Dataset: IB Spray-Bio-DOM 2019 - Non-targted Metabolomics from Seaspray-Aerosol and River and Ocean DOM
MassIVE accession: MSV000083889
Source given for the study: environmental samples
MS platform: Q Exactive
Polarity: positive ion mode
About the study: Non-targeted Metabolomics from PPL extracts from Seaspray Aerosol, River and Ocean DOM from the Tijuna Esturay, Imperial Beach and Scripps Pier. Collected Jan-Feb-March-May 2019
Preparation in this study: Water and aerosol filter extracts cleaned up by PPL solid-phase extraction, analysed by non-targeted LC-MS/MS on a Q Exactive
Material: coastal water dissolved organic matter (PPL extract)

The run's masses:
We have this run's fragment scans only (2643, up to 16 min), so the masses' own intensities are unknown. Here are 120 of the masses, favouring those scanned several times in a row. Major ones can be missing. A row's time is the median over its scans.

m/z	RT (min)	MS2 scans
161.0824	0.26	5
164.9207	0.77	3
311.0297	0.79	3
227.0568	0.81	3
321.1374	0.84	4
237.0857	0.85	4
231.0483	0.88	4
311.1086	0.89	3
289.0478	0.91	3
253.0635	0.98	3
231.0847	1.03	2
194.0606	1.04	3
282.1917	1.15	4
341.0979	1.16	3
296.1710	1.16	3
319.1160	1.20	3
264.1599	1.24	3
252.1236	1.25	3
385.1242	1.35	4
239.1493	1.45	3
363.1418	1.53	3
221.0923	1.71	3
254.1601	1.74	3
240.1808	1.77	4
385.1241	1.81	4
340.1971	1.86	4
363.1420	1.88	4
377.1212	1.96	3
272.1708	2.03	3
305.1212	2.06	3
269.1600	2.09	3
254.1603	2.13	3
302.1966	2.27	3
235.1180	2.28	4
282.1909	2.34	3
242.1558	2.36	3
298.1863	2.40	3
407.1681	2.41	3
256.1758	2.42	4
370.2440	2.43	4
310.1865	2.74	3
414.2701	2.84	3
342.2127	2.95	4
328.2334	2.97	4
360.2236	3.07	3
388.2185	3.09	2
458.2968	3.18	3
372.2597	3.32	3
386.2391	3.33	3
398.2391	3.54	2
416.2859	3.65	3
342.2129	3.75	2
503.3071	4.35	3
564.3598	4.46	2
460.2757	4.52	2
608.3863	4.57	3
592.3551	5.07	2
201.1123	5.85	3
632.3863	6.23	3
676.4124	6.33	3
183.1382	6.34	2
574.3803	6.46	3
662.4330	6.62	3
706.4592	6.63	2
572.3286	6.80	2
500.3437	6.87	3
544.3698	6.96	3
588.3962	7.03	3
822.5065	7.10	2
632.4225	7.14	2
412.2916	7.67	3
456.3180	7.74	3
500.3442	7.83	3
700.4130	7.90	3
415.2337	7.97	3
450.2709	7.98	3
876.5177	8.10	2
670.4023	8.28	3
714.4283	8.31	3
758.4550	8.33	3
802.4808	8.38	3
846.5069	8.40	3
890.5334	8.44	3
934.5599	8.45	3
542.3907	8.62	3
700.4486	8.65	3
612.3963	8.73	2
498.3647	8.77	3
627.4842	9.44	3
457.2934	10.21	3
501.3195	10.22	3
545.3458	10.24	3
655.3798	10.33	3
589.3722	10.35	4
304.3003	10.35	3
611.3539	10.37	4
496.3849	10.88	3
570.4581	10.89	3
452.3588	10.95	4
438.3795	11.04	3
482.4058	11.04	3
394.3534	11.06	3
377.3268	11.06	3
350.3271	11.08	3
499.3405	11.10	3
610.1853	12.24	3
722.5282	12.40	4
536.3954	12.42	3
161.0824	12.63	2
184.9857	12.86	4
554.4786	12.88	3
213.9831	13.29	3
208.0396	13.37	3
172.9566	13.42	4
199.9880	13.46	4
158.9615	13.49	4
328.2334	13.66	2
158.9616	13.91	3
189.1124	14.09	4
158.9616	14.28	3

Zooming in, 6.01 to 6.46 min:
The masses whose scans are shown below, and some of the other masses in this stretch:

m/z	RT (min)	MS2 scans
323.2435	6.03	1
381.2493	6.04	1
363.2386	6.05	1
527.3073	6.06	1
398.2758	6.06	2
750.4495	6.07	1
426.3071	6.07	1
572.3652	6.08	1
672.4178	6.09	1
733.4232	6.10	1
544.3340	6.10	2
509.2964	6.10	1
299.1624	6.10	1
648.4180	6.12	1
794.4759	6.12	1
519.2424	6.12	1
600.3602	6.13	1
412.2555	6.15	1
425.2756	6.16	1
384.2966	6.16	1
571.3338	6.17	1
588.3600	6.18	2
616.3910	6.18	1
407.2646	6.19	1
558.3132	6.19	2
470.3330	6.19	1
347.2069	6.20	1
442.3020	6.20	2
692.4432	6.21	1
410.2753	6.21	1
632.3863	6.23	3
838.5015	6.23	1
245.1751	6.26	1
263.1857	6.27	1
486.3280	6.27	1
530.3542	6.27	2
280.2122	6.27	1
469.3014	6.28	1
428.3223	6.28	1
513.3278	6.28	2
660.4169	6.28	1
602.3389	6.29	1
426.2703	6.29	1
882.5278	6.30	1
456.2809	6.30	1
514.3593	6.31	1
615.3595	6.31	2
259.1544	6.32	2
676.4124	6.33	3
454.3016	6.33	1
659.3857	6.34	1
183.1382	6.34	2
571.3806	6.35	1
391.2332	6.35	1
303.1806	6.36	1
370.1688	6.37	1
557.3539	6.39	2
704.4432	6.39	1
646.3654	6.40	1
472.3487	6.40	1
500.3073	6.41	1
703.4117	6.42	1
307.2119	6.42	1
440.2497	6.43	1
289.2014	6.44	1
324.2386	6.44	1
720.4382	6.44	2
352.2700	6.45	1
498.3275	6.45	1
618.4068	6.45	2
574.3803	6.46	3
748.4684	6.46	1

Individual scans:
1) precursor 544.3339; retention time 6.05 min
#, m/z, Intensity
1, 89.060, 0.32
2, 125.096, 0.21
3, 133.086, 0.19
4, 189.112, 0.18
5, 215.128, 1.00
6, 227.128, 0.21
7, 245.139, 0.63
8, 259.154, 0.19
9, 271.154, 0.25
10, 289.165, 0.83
Likely formula C24H46O12 ([M+NH4]+, ion C24H50NO12+).
Annotated peaks:
289.165 = C14H25O6+
271.154 = C14H23O5+
259.154 = C13H23O5+
245.139 = C12H21O5+
227.128 = C12H19O4+
215.128 = C11H19O4+
189.112 = C9H17O4+
125.096 = C8H13O+
89.060 = C4H9O2+
Structure candidates for C24H46O12 [M+NH4]+, most likely first:
O=C(CCCCCCCC(=O)OCC(O)CO)OCCOCCOCCOCCOCCOCCO (in silico) (12%)
other (88%)

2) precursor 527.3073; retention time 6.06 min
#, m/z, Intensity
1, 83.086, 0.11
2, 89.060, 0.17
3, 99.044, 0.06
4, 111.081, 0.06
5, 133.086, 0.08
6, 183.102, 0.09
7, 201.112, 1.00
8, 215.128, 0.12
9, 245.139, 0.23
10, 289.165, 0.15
Comes out with scan 1, and together they fit one molecule, C24H46O12, as [M+NH4]+ there and [M+H]+ here. Likely O=C(CCCCCCC(=O)OCCOCCOCCOCCO)OCCOCCOCCOCCO (C24H46O12, [M+H]+).
Annotated peaks:
289.165 = C14H25O6+
245.139 = C12H21O5+
215.128 = C11H19O4+
201.112 = C10H17O4+
183.102 = C10H15O3+
111.081 = C7H11O+
99.044 = C5H7O2+
89.060 = C4H9O2+ (piece *CCOCCO)
83.086 = C6H11+
Structure candidates for C24H46O12 [M+H]+, most likely first:
O=C(CCCCCCC(=O)OCCOCCOCCOCCO)OCCOCCOCCOCCO (74%)
other (26%)

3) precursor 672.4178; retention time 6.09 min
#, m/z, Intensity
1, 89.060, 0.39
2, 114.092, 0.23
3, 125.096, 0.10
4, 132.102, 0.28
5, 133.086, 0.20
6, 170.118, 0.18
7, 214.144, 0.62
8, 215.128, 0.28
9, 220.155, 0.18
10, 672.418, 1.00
Candidate ion formulas, none certain: C31H62NO14+, score 0.66; C35H64NO7P2+, score 0.34. If C31H62NO14+: fragment formulas: 220.155 C10H22NO4+, 215.128 C11H19O4+, 214.144 C11H20NO3+, 170.118 C9H16NO2+, 132.102 C6H14NO2+, 125.096 C8H13O+, 114.092 C6H12NO+, 89.060 C4H9O2+. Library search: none.

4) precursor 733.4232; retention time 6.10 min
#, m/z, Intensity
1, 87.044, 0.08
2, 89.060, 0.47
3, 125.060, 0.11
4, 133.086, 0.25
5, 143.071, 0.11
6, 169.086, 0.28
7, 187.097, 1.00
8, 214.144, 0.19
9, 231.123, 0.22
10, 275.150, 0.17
Tentative composition C33H65O17+. This ion alone may not settle the call.
Annotated peaks:
275.150 = C13H23O6+
231.123 = C11H19O5+
187.097 = C9H15O4+
169.086 = C9H13O3+
143.071 = C7H11O3+
125.060 = C7H9O2+
89.060 = C4H9O2+
87.044 = C4H7O2+

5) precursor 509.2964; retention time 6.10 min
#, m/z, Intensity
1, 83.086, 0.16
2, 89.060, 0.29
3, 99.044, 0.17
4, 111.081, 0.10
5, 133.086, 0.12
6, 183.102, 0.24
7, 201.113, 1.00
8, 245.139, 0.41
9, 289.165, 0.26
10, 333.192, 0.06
Comes out with scan 2, and the two masses fit one molecule, C24H46O12, as [M+H]+ there and [M+H-H2O]+ here. So this ion is probably C24H45O11+.
Annotated peaks:
333.192 = C16H29O7+
289.165 = C14H25O6+
245.139 = C12H21O5+
201.113 = C10H17O4+
183.102 = C10H15O3+
111.081 = C7H11O+
99.044 = C5H7O2+
89.060 = C4H9O2+
83.086 = C6H11+

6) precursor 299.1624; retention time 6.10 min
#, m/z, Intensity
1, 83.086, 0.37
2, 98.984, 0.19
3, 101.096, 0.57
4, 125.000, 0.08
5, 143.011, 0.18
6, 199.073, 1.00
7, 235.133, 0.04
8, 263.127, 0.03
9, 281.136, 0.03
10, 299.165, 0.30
Formula C12H27O6P, ion [M+H]+. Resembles Bis(2-butoxyethyl) hydrogen phosphate (CCCCOCCOP(=O)(O)OCCOCCCC) but not peak for peak; possibly an isomer.
Annotated peaks:
299.165 = C12H28O6P+ (precursor)
199.073 = C6H16O5P+
143.011 = C2H8O5P+
101.096 = C6H13O+
98.984 = H4O4P+
83.086 = C6H11+

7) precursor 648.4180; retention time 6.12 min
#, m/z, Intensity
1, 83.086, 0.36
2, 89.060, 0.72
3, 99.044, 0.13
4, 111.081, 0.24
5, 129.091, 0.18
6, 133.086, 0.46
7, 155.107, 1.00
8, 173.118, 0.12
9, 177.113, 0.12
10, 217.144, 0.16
Likely formula C29H58O14 ([M+NH4]+, ion C29H62NO14+).
Annotated peaks:
217.144 = C11H21O4+
173.118 = C9H17O3+
155.107 = C9H15O2+
129.091 = C7H13O2+
111.081 = C7H11O+
99.044 = C5H7O2+
89.060 = C4H9O2+
83.086 = C6H11+

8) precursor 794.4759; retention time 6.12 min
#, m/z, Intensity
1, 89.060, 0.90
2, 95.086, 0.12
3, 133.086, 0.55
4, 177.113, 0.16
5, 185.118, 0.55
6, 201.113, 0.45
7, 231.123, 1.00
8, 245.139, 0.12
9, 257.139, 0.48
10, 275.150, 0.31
Likely formula C35H68O18 ([M+NH4]+, ion C35H72NO18+). A better scan would help confirm this.
Annotated peaks:
275.150 = C13H23O6+
257.139 = C13H21O5+
245.139 = C12H21O5+
231.123 = C11H19O5+
201.113 = C10H17O4+
185.118 = C10H17O3+
95.086 = C7H11+
89.060 = C4H9O2+

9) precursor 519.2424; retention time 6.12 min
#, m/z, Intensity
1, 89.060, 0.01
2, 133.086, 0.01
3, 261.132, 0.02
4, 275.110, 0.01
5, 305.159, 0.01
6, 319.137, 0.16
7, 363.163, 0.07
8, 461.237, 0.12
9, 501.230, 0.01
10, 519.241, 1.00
Likely formula C22H40O12 ([M+Na]+, ion C22H40NaO12+). This ion alone may not settle the call.
Annotated peaks:
519.241 = C22H40NaO12+ (precursor)
501.230 = C22H38NaO11+ (loss of H2O)
461.237 = C20H38NaO10+ (loss of C2H2O2)
363.163 = C14H28NaO9+
319.137 = C12H24NaO8+
305.159 = C12H26NaO7+
275.110 = C10H20NaO7+
261.132 = C10H22NaO6+
89.060 = C4H9O2+

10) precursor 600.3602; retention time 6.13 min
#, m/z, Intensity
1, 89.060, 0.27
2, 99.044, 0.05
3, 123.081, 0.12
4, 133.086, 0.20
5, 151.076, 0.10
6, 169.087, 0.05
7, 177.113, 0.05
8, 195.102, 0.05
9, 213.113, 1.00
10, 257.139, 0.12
Tentative composition C27H54NO13+. This ion alone may not settle the call.
Annotated peaks:
257.139 = C13H21O5+
213.113 = C11H17O4+
195.102 = C11H15O3+
169.087 = C9H13O3+
151.076 = C9H11O2+
123.081 = C8H11O+
99.044 = C5H7O2+
89.060 = C4H9O2+

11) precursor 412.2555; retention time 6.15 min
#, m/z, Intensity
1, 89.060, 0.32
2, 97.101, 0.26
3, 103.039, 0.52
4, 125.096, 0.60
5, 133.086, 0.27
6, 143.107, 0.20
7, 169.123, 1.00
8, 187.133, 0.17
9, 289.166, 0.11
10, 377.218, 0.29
Likely formula C18H34O9 ([M+NH4]+, ion C18H38NO9+). Class: Carboxylic acids and derivatives.
Annotated peaks:
377.218 = C18H33O8+ (loss of H2O + NH3)
187.133 = C10H19O3+
169.123 = C10H17O2+
143.107 = C8H15O2+
125.096 = C8H13O+
103.039 = C4H7O3+
97.101 = C7H13+
89.060 = C4H9O2+

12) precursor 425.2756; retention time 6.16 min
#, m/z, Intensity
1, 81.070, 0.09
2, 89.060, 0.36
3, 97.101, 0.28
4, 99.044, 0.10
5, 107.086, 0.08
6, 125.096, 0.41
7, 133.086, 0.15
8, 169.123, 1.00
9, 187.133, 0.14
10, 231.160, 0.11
Likely formula C20H40O9 ([M+H]+, ion C20H41O9+).
Annotated peaks:
231.160 = C12H23O4+
187.133 = C10H19O3+
169.123 = C10H17O2+
125.096 = C8H13O+
107.086 = C8H11+
99.044 = C5H7O2+
97.101 = C7H13+
89.060 = C4H9O2+
81.070 = C6H9+

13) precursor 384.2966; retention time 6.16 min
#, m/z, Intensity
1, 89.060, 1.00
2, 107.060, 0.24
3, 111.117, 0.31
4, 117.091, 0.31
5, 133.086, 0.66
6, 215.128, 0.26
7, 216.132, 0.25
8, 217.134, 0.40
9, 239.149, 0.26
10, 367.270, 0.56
Likely formula C18H38O7 ([M+NH4]+, ion C18H42NO7+).
Annotated peaks:
367.270 = C18H39O7+ (loss of NH3)
239.149 = C10H23O6+
117.091 = C6H13O2+
111.117 = C8H15+
89.060 = C4H9O2+
Structure candidates for C18H38O7 [M+NH4]+, most likely first:
OCCCCCCCCOCCOCCOCCOCCOCCO (14%)
CCCCCCC(O)COCCOCCOCCOCCOCCO (8%)
other (78%)

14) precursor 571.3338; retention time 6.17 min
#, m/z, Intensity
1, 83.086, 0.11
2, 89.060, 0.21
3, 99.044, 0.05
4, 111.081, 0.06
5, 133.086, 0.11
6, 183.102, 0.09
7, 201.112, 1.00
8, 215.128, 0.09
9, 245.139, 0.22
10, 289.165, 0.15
Likely formula C26H50O13 ([M+H]+, ion C26H51O13+). Class: Organooxygen compounds.
Annotated peaks:
289.165 = C14H25O6+
245.139 = C12H21O5+
215.128 = C11H19O4+
201.112 = C10H17O4+
183.102 = C10H15O3+
111.081 = C7H11O+
99.044 = C5H7O2+
89.060 = C4H9O2+
83.086 = C6H11+

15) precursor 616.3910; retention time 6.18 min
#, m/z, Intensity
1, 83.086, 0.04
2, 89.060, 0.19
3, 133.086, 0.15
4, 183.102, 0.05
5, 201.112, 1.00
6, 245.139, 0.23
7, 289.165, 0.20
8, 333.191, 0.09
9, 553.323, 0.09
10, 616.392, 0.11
Likely formula C28H54O13 ([M+NH4]+, ion C28H58NO13+).
Annotated peaks:
616.392 = C28H58NO13+ (precursor)
553.323 = C26H49O12+
333.191 = C16H29O7+
289.165 = C14H25O6+
245.139 = C12H21O5+
201.112 = C10H17O4+
183.102 = C10H15O3+
89.060 = C4H9O2+
83.086 = C6H11+

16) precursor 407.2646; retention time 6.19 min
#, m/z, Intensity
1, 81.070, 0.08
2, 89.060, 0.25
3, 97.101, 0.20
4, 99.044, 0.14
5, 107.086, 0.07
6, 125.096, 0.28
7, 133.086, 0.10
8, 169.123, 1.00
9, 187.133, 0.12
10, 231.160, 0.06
Comes out with scan 12, and the two masses fit one molecule, C20H40O9, as [M+H]+ there and [M+H-H2O]+ here. The ion is then C20H39O8+.
Annotated peaks:
231.160 = C12H23O4+
187.133 = C10H19O3+
169.123 = C10H17O2+
125.096 = C8H13O+
107.086 = C8H11+
99.044 = C5H7O2+
97.101 = C7H13+
89.060 = C4H9O2+
81.070 = C6H9+

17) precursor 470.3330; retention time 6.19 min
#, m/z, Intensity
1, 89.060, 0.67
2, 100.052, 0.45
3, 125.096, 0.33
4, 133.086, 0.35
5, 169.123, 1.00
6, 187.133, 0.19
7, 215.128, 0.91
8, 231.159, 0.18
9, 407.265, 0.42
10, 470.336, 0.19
Tentative composition C22H48NO9+. This spectrum alone may not be enough to confirm it.
Annotated peaks:
470.336 = C22H48NO9+ (precursor)
407.265 = C20H39O8+
231.159 = C12H23O4+
215.128 = C11H19O4+
187.133 = C10H19O3+
169.123 = C10H17O2+
125.096 = C8H13O+
89.060 = C4H9O2+
Structure candidates for C22H44O9 [M+NH4]+, most likely first:
CCCCCCCC(=O)OCCOCCOCCOCCOCCOCCOCCO (30%)
other (70%)

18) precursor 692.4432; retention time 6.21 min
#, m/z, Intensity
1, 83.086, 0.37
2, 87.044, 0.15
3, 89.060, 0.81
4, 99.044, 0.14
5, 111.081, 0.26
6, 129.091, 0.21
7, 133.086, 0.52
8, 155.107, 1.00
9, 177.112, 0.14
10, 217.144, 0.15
Low-mass fragments fit 155.107 C9H15O2+, 129.091 C7H13O2+, 111.081 C7H11O+, 99.044 C5H7O2+, 89.060 C4H9O2+, 87.044 C4H7O2+, 83.086 C6H11+. Often a marker: 89.060 (polyethylene glycol unit); isomers are possible. Candidate ion formulas, none certain: C31H66NO15+, score 0.28. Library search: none.

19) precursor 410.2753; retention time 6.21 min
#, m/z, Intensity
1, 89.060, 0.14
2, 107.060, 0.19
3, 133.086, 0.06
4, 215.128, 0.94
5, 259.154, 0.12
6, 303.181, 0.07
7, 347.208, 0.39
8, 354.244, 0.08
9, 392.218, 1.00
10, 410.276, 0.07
Likely formula C19H36O8 ([M+NH4]+, ion C19H40NO8+).
Annotated peaks:
410.276 = C19H40NO8+ (precursor)
347.208 = C17H31O7+
215.128 = C11H19O4+
89.060 = C4H9O2+

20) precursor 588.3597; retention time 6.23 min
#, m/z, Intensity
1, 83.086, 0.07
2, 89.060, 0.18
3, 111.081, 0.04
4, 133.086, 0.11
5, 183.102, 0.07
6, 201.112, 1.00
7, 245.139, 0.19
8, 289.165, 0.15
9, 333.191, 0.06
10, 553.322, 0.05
Elutes with scan 14, and together they fit one molecule, C26H50O13, as [M+H]+ there and [M+NH4]+ here. So this ion is probably C26H54NO13+.
Annotated peaks:
553.322 = C26H49O12+ (loss of H2O + NH3)
289.165 = C14H25O6+
245.139 = C12H21O5+
201.112 = C10H17O4+
183.102 = C10H15O3+
89.060 = C4H9O2+
83.086 = C6H11+
Structure candidates for C26H50O13 [M+NH4]+, most likely first:
O=C(CCCCCCC(=O)OCCOCCOCCOCCOCCO)OCCOCCOCCOCCO (in silico) (19%)
other (81%)

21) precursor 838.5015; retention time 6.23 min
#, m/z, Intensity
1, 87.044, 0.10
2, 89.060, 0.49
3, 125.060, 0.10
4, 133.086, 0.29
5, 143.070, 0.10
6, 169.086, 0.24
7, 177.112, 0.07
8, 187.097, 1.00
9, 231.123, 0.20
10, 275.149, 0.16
Likely formula C37H72O19 ([M+NH4]+, ion C37H76NO19+).
Annotated peaks:
275.149 = C13H23O6+
231.123 = C11H19O5+
187.097 = C9H15O4+
169.086 = C9H13O3+
143.070 = C7H11O3+
125.060 = C7H9O2+
89.060 = C4H9O2+
87.044 = C4H7O2+

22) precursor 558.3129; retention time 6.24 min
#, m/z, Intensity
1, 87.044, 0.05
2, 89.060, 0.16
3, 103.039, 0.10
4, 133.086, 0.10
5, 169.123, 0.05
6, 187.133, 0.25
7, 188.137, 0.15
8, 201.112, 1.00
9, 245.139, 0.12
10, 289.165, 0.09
Likely formula C24H44O13 ([M+NH4]+, ion C24H48NO13+). Class: Carboxylic acids and derivatives.
Annotated peaks:
289.165 = C14H25O6+
245.139 = C12H21O5+
201.112 = C10H17O4+
187.133 = C10H19O3+
169.123 = C10H17O2+
103.039 = C4H7O3+
89.060 = C4H9O2+
87.044 = C4H7O2+
Structure candidates for C24H44O13 [M+NH4]+, most likely first:
O=C(O)CCCCCCC(=O)OCCOCCOCCOCCOCCOCCOCCOCC(=O)O (in silico) (14%)
other (86%)

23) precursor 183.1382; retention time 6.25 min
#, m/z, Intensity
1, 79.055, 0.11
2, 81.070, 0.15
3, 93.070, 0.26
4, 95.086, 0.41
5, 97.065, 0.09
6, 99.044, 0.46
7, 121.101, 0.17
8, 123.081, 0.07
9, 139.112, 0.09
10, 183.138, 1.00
Ion formula C11H19O2+; adduct and structure open.
Annotated peaks:
183.138 = C11H19O2+ (precursor)
139.112 = C9H15O+ (loss of C2H4O)
123.081 = C8H11O+ (loss of C3H8O)
121.101 = C9H13+ (loss of C2H6O2)
99.044 = C5H7O2+ (loss of C6H12)
97.065 = C6H9O+ (loss of C5H10O)
95.086 = C7H11+ (loss of C4H8O2)
93.070 = C7H9+ (loss of C4H10O2)
81.070 = C6H9+
79.055 = C6H7+

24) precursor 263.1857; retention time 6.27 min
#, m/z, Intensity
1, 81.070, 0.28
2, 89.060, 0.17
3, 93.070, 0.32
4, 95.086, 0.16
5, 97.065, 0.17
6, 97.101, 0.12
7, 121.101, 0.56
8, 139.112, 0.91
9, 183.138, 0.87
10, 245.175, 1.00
Likely formula C13H26O5 ([M+H]+, ion C13H27O5+).
Annotated peaks:
245.175 = C13H25O4+ (loss of H2O)
183.138 = C11H19O2+
139.112 = C9H15O+
121.101 = C9H13+
97.101 = C7H13+
97.065 = C6H9O+
95.086 = C7H11+
93.070 = C7H9+
89.060 = C4H9O2+
81.070 = C6H9+
Structure candidates for C13H26O5 [M+H]+, most likely first:
O=C(CCCCCCCCO)OCCOCCO (in silico) (13%)
other (87%)

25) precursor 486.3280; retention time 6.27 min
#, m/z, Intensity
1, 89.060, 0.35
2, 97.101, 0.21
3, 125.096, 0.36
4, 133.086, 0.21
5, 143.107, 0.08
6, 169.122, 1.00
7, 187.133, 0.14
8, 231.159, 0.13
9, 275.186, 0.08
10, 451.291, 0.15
Likely formula C22H44O10 ([M+NH4]+, ion C22H48NO10+).
Annotated peaks:
451.291 = C22H43O9+ (loss of H2O + NH3)
231.159 = C12H23O4+
187.133 = C10H19O3+
169.122 = C10H17O2+
143.107 = C8H15O2+
125.096 = C8H13O+
97.101 = C7H13+
89.060 = C4H9O2+

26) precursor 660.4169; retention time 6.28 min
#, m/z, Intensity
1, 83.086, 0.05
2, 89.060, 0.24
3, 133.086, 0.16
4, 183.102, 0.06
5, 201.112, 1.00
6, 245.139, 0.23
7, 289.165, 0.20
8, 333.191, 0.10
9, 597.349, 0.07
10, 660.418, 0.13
Likely formula C30H58O14 ([M+NH4]+, ion C30H62NO14+).
Annotated peaks:
660.418 = C30H62NO14+ (precursor)
597.349 = C28H53O13+
333.191 = C16H29O7+
289.165 = C14H25O6+
245.139 = C12H21O5+
201.112 = C10H17O4+
183.102 = C10H15O3+
89.060 = C4H9O2+
83.086 = C6H11+

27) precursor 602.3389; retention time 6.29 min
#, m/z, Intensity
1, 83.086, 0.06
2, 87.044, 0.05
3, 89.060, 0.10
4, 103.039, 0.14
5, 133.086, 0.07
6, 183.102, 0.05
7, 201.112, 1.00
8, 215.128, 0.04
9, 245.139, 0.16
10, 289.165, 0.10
Likely formula C26H48O14 ([M+NH4]+, ion C26H52NO14+).
Annotated peaks:
289.165 = C14H25O6+
245.139 = C12H21O5+
215.128 = C11H19O4+
201.112 = C10H17O4+
183.102 = C10H15O3+
103.039 = C4H7O3+
89.060 = C4H9O2+
87.044 = C4H7O2+
83.086 = C6H11+
Structure candidates for C26H48O14 [M+NH4]+, most likely first:
O=C(O)CCCCCCC(=O)OCCOCCOCCOCCOCCOCCOCCOCCOCC(=O)O (in silico) (16%)
other (84%)

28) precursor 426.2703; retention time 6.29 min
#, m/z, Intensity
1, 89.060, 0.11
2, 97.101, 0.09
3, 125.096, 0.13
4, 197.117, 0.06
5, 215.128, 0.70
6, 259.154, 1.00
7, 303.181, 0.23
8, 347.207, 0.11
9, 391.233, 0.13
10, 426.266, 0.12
Likely formula C19H36O9 ([M+NH4]+, ion C19H40NO9+).

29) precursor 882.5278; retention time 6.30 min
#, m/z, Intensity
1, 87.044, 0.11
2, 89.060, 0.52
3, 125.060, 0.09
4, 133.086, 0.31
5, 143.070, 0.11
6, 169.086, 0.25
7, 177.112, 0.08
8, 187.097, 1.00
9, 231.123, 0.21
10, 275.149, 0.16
Low-mass fragments fit 143.070 C7H11O3+, 125.060 C7H9O2+, 89.060 C4H9O2+, 87.044 C4H7O2+. Often a marker: 89.060 (polyethylene glycol unit); isomers are possible. No confident formula. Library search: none.

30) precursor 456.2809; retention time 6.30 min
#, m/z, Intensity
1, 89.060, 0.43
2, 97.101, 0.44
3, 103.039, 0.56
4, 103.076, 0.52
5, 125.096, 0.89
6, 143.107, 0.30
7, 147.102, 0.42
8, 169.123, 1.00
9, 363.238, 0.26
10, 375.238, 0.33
Likely formula C20H38O10 ([M+NH4]+, ion C20H42NO10+).
Annotated peaks:
375.238 = C19H35O7+
363.238 = C18H35O7+ (loss of C2H7NO3)
169.123 = C10H17O2+
147.102 = C7H15O3+
143.107 = C8H15O2+
125.096 = C8H13O+
103.076 = C5H11O2+
103.039 = C4H7O3+
97.101 = C7H13+
89.060 = C4H9O2+

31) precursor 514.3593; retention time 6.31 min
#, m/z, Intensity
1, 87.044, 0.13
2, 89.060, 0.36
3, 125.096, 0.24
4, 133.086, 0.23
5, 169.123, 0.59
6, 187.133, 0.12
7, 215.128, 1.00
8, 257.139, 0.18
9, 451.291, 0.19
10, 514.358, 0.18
Tentative composition C24H52NO10+.
Annotated peaks:
514.358 = C24H52NO10+ (precursor)
451.291 = C22H43O9+
257.139 = C13H21O5+
215.128 = C11H19O4+
187.133 = C10H19O3+
169.123 = C10H17O2+
125.096 = C8H13O+
89.060 = C4H9O2+
87.044 = C4H7O2+

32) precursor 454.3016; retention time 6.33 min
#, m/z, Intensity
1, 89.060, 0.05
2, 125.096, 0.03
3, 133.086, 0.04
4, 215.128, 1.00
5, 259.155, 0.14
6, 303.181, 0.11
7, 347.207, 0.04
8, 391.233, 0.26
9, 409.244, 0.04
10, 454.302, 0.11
Likely formula C21H40O9 ([M+NH4]+, ion C21H44NO9+).
Annotated peaks:
454.302 = C21H44NO9+ (precursor)
409.244 = C19H37O9+ (loss of C2H7N)
391.233 = C19H35O8+
215.128 = C11H19O4+
89.060 = C4H9O2+

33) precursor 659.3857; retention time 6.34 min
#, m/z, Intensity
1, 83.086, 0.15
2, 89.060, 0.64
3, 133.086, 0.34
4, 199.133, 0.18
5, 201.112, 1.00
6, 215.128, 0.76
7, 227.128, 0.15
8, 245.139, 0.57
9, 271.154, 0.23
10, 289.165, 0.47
Ion formula C30H59O15+; adduct and structure open.
Annotated peaks:
289.165 = C14H25O6+
271.154 = C14H23O5+
245.139 = C12H21O5+
227.128 = C12H19O4+
215.128 = C11H19O4+
201.112 = C10H17O4+
199.133 = C11H19O3+
89.060 = C4H9O2+
83.086 = C6H11+

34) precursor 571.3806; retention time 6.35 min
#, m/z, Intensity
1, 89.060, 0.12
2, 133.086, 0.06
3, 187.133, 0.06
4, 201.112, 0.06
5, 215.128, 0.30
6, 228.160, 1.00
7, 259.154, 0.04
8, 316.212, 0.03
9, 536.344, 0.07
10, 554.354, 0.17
Ion formula C26H55N2O11+; adduct and structure open. This ion alone may not settle the call.
Annotated peaks:
554.354 = C26H52NO11+ (loss of NH3)
536.344 = C26H50NO10+ (loss of H2O + NH3)
228.160 = C12H22NO3+
215.128 = C11H19O4+
201.112 = C10H17O4+
187.133 = C10H19O3+
89.060 = C4H9O2+

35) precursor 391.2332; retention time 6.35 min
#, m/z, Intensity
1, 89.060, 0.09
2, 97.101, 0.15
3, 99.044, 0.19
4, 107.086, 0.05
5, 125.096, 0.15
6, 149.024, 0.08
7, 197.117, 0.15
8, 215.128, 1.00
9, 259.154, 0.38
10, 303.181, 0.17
Elutes with scan 28, and together they fit one molecule, C19H36O9, as [M+NH4]+ there and [M+H-H2O]+ here. The ion is then C19H35O8+.
Annotated peaks:
303.181 = C15H27O6+ (loss of C4H8O2)
259.154 = C13H23O5+
215.128 = C11H19O4+
197.117 = C11H17O3+
149.024 = C8H5O3+
125.096 = C8H13O+
107.086 = C8H11+
99.044 = C5H7O2+
97.101 = C7H13+
89.060 = C4H9O2+

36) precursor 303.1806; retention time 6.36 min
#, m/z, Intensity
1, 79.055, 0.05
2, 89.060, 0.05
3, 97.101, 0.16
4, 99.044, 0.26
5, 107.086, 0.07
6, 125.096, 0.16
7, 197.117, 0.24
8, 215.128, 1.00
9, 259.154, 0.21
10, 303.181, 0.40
Likely formula C15H26O6 ([M+H]+, ion C15H27O6+).
Annotated peaks:
303.181 = C15H27O6+ (precursor)
259.154 = C13H23O5+ (loss of C2H4O)
215.128 = C11H19O4+ (loss of C4H8O2)
197.117 = C11H17O3+
125.096 = C8H13O+
107.086 = C8H11+
99.044 = C5H7O2+
97.101 = C7H13+
89.060 = C4H9O2+
79.055 = C6H7+
Structure candidates for C15H26O6 [M+H]+, most likely first:
O=C1CCCCCCCC(=O)OCCOCCOCCO1 (in silico) (17%)
other (83%)

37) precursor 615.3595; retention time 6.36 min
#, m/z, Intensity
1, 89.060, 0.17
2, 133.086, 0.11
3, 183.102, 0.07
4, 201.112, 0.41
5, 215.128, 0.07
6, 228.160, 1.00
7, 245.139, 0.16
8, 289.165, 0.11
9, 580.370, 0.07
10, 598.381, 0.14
Tentative composition C28H55O14+. A better scan would help confirm this. Much of the strong signal is not assigned to this ion.

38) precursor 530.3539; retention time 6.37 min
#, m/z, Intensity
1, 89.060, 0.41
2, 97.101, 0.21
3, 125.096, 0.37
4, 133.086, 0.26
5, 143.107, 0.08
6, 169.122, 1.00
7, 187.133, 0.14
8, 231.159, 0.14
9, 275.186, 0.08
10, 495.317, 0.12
Likely formula C24H48O11 ([M+NH4]+, ion C24H52NO11+).
Annotated peaks:
495.317 = C24H47O10+ (loss of H2O + NH3)
275.186 = C14H27O5+
231.159 = C12H23O4+
187.133 = C10H19O3+
169.122 = C10H17O2+
143.107 = C8H15O2+
125.096 = C8H13O+
97.101 = C7H13+
89.060 = C4H9O2+

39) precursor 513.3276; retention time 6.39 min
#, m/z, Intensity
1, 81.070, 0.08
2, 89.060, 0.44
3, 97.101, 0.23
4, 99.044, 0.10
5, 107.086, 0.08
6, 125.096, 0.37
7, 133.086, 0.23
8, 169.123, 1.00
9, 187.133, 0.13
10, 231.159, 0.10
Elutes with scan 38, and the two masses fit one molecule, C24H48O11, as [M+NH4]+ there and [M+H]+ here. The ion is then C24H49O11+.
Annotated peaks:
231.159 = C12H23O4+
187.133 = C10H19O3+
169.123 = C10H17O2+
125.096 = C8H13O+
107.086 = C8H11+
99.044 = C5H7O2+
97.101 = C7H13+
89.060 = C4H9O2+
81.070 = C6H9+

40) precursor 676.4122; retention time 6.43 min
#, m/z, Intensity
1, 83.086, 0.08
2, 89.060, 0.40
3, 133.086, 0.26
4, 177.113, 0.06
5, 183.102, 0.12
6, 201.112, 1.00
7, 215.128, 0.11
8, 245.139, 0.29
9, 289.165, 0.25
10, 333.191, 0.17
Likely formula C30H58O15 ([M+NH4]+, ion C30H62NO15+).
Annotated peaks:
333.191 = C16H29O7+
289.165 = C14H25O6+
245.139 = C12H21O5+
215.128 = C11H19O4+
201.112 = C10H17O4+
183.102 = C10H15O3+
89.060 = C4H9O2+
83.086 = C6H11+
Structure candidates for C30H58O15 [M+NH4]+, most likely first:
O=C(O)CCCCCCC(=O)OCCOCCOCCOCCOCCOCCOCCOCCOCCOCCOCCO (in silico) (7%)
O=C(CCCCCCC(=O)OCCOCCOCCOCCOCCOCCO)OCCOCCOCCOCCOCCO (in silico) (4%)
other (89%)

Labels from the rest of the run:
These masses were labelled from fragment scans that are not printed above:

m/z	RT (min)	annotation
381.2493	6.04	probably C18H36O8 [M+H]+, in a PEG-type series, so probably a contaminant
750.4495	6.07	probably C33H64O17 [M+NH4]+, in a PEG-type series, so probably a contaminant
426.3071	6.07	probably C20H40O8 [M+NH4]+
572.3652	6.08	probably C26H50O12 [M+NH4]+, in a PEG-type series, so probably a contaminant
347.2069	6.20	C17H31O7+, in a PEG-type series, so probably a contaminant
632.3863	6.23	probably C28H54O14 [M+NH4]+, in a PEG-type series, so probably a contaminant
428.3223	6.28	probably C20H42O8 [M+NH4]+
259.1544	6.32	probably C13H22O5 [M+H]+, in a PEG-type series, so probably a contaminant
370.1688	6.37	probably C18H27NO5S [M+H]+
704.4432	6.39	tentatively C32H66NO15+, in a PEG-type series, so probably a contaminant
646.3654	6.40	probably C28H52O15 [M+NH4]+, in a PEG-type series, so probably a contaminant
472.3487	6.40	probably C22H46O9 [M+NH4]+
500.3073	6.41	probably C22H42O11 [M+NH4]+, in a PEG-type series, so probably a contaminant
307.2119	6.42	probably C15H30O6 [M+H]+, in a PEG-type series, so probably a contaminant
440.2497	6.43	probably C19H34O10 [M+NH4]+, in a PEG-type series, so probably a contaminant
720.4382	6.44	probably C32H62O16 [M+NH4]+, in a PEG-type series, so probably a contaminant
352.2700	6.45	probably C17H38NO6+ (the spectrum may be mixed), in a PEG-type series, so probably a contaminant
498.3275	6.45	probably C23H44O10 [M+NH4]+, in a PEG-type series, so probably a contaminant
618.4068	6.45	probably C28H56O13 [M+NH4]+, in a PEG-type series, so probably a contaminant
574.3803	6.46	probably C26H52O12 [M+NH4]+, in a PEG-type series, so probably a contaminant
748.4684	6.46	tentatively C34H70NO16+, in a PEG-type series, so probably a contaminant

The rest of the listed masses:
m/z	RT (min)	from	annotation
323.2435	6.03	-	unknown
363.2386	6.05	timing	probably [M+H-H2O]+ of the molecule that gives 381.2493 (C18H36O8), in a PEG-type series, so probably a contaminant
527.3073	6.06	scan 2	likely O=C(CCCCCCC(=O)OCCOCCOCCOCCO)OCCOCCOCCOCCO, C24H46O12 [M+H]+, usually a lab contaminant
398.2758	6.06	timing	probably [M+NH4]+ of the molecule that gives 381.2493 (C18H36O8), in a PEG-type series, so probably a contaminant
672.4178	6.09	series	probably a PEG-type polymer or detergent, one of a series 44.026 Da apart in neutral mass
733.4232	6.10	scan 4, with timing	probably [M+H]+ of the molecule that gives 750.4495 (C33H64O17), in a PEG-type series, so probably a contaminant
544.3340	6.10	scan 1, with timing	probably [M+NH4]+ of the molecule that gives 527.3073 (likely O=C(CCCCCCC(=O)OCCOCCOCCOCCO)OCCOCCOCCOCCO), usually a lab contaminant
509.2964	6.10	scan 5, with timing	probably [M+H-H2O]+ of the molecule that gives 527.3073 (likely O=C(CCCCCCC(=O)OCCOCCOCCOCCO)OCCOCCOCCOCCO), usually a lab contaminant
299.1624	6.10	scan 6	tentatively Bis(2-butoxyethyl) hydrogen phosphate or an isomer, C12H27O6P [M+H]+, usually a lab contaminant
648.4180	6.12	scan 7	probably C29H58O14 [M+NH4]+, in a PEG-type series, so probably a contaminant
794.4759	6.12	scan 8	probably C35H68O18 [M+NH4]+, in a PEG-type series, so probably a contaminant
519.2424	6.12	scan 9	probably C22H40O12 [M+Na]+
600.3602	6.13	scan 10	tentatively C27H54NO13+
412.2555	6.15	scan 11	probably C18H34O9 [M+NH4]+, in a PEG-type series, so probably a contaminant
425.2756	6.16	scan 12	probably C20H40O9 [M+H]+, in a PEG-type series, so probably a contaminant
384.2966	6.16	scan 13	probably C18H38O7 [M+NH4]+
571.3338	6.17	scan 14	probably C26H50O13 [M+H]+, in a PEG-type series, so probably a contaminant
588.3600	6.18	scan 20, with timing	probably [M+NH4]+ of the molecule that gives 571.3338 (C26H50O13), in a PEG-type series, so probably a contaminant
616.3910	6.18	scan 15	probably C28H54O13 [M+NH4]+, in a PEG-type series, so probably a contaminant
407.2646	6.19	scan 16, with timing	probably [M+H-H2O]+ of the molecule that gives 425.2756 (C20H40O9), in a PEG-type series, so probably a contaminant
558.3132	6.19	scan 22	probably C24H44O13 [M+NH4]+, in a PEG-type series, so probably a contaminant
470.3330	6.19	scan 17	tentatively C22H48NO9+
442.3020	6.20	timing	probably [M+NH4]+ of the molecule that gives 425.2756 (C20H40O9), in a PEG-type series, so probably a contaminant
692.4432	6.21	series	probably a PEG-type polymer or detergent, one of a series 44.026 Da apart in neutral mass
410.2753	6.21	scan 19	probably C19H36O8 [M+NH4]+, in a PEG-type series, so probably a contaminant
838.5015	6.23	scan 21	probably C37H72O19 [M+NH4]+, in a PEG-type series, so probably a contaminant
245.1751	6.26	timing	probably [M+H-H2O]+ of the molecule that gives 263.1857 (C13H26O5), in a PEG-type series, so probably a contaminant
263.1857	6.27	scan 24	probably C13H26O5 [M+H]+, in a PEG-type series, so probably a contaminant
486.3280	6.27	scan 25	probably C22H44O10 [M+NH4]+, in a PEG-type series, so probably a contaminant
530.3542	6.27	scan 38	probably C24H48O11 [M+NH4]+, in a PEG-type series, so probably a contaminant
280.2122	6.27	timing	probably [M+NH4]+ of the molecule that gives 263.1857 (C13H26O5), in a PEG-type series, so probably a contaminant
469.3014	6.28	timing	probably [M+H]+ of the molecule that gives 486.3280 (C22H44O10), in a PEG-type series, so probably a contaminant
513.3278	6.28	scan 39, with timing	probably [M+H]+ of the molecule that gives 530.3542 (C24H48O11), in a PEG-type series, so probably a contaminant
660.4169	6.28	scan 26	probably C30H58O14 [M+NH4]+, in a PEG-type series, so probably a contaminant
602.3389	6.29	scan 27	probably C26H48O14 [M+NH4]+, in a PEG-type series, so probably a contaminant
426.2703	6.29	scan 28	probably C19H36O9 [M+NH4]+
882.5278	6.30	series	probably a PEG-type polymer or detergent, one of a series 44.026 Da apart in neutral mass
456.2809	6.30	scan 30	probably C20H38O10 [M+NH4]+, in a PEG-type series, so probably a contaminant
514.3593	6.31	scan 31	tentatively C24H52NO10+
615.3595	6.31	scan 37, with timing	probably [M+H]+ of the molecule that gives 632.3863 (C28H54O14), in a PEG-type series, so probably a contaminant
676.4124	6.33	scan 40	probably C30H58O15 [M+NH4]+, in a PEG-type series, so probably a contaminant
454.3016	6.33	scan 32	probably C21H40O9 [M+NH4]+, in a PEG-type series, so probably a contaminant
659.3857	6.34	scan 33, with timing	probably [M+H]+ of the molecule that gives 676.4124 (C30H58O15), in a PEG-type series, so probably a contaminant
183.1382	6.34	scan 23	C11H19O2+
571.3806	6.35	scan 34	probably C26H55N2O11+
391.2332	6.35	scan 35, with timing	probably [M+H-H2O]+ of the molecule that gives 426.2703 (C19H36O9)
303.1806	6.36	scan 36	probably C15H26O6 [M+H]+, in a PEG-type series, so probably a contaminant
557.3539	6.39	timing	probably [M+H]+ of the molecule that gives 574.3803 (C26H52O12), in a PEG-type series, so probably a contaminant
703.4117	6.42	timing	probably [M+H]+ of the molecule that gives 720.4382 (C32H62O16), in a PEG-type series, so probably a contaminant
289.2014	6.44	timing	probably [M+H-H2O]+ of the molecule that gives 307.2119 (C15H30O6), in a PEG-type series, so probably a contaminant
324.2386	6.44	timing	probably [M+NH4]+ of the molecule that gives 307.2119 (C15H30O6), in a PEG-type series, so probably a contaminant

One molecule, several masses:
- At 6.04 min, 3 masses probably come from one molecule, C18H36O8, in a PEG-type series, so probably a contaminant: 381.2493 [M+H]+, 398.2758 [M+NH4]+ and 363.2386 [M+H-H2O]+.
- At 6.06 min, 3 masses probably come from one molecule, likely O=C(CCCCCCC(=O)OCCOCCOCCOCCO)OCCOCCOCCOCCO (C24H46O12), usually a lab contaminant: 527.3073 [M+H]+, 544.3340 [M+NH4]+ and 509.2964 [M+H-H2O]+.
- At 6.07 min, 2 masses probably come from one molecule, C33H64O17, in a PEG-type series, so probably a contaminant: 750.4495 [M+NH4]+ and 733.4232 [M+H]+.
- At 6.16 min, 3 masses probably come from one molecule, C20H40O9, in a PEG-type series, so probably a contaminant: 425.2756 [M+H]+, 442.3020 [M+NH4]+ and 407.2646 [M+H-H2O]+.
- At 6.17 min, 2 masses probably come from one molecule, C26H50O13, in a PEG-type series, so probably a contaminant: 571.3338 [M+H]+ and 588.3600 [M+NH4]+.
- At 6.23 min, 2 masses probably come from one molecule, C28H54O14, in a PEG-type series, so probably a contaminant: 632.3863 [M+NH4]+ and 615.3595 [M+H]+.
- At 6.27 min, 3 masses probably come from one molecule, C13H26O5, in a PEG-type series, so probably a contaminant: 263.1857 [M+H]+, 280.2122 [M+NH4]+ and 245.1751 [M+H-H2O]+.
- At 6.27 min, 2 masses probably come from one molecule, C22H44O10, in a PEG-type series, so probably a contaminant: 486.3280 [M+NH4]+ and 469.3014 [M+H]+.
- At 6.27 min, 2 masses probably come from one molecule, C24H48O11, in a PEG-type series, so probably a contaminant: 530.3542 [M+NH4]+ and 513.3278 [M+H]+.
- At 6.29 min, 2 masses probably come from one molecule, C19H36O9: 426.2703 [M+NH4]+ and 391.2332 [M+H-H2O]+.
- At 6.33 min, 2 masses probably come from one molecule, C30H58O15, in a PEG-type series, so probably a contaminant: 676.4124 [M+NH4]+ and 659.3857 [M+H]+.
- At 6.42 min, 3 masses probably come from one molecule, C15H30O6, in a PEG-type series, so probably a contaminant: 307.2119 [M+H]+, 324.2386 [M+NH4]+ and 289.2014 [M+H-H2O]+.
- At 6.44 min, 2 masses probably come from one molecule, C32H62O16, in a PEG-type series, so probably a contaminant: 720.4382 [M+NH4]+ and 703.4117 [M+H]+.
- At 6.46 min, 2 masses probably come from one molecule, C26H52O12, in a PEG-type series, so probably a contaminant: 574.3803 [M+NH4]+ and 557.3539 [M+H]+.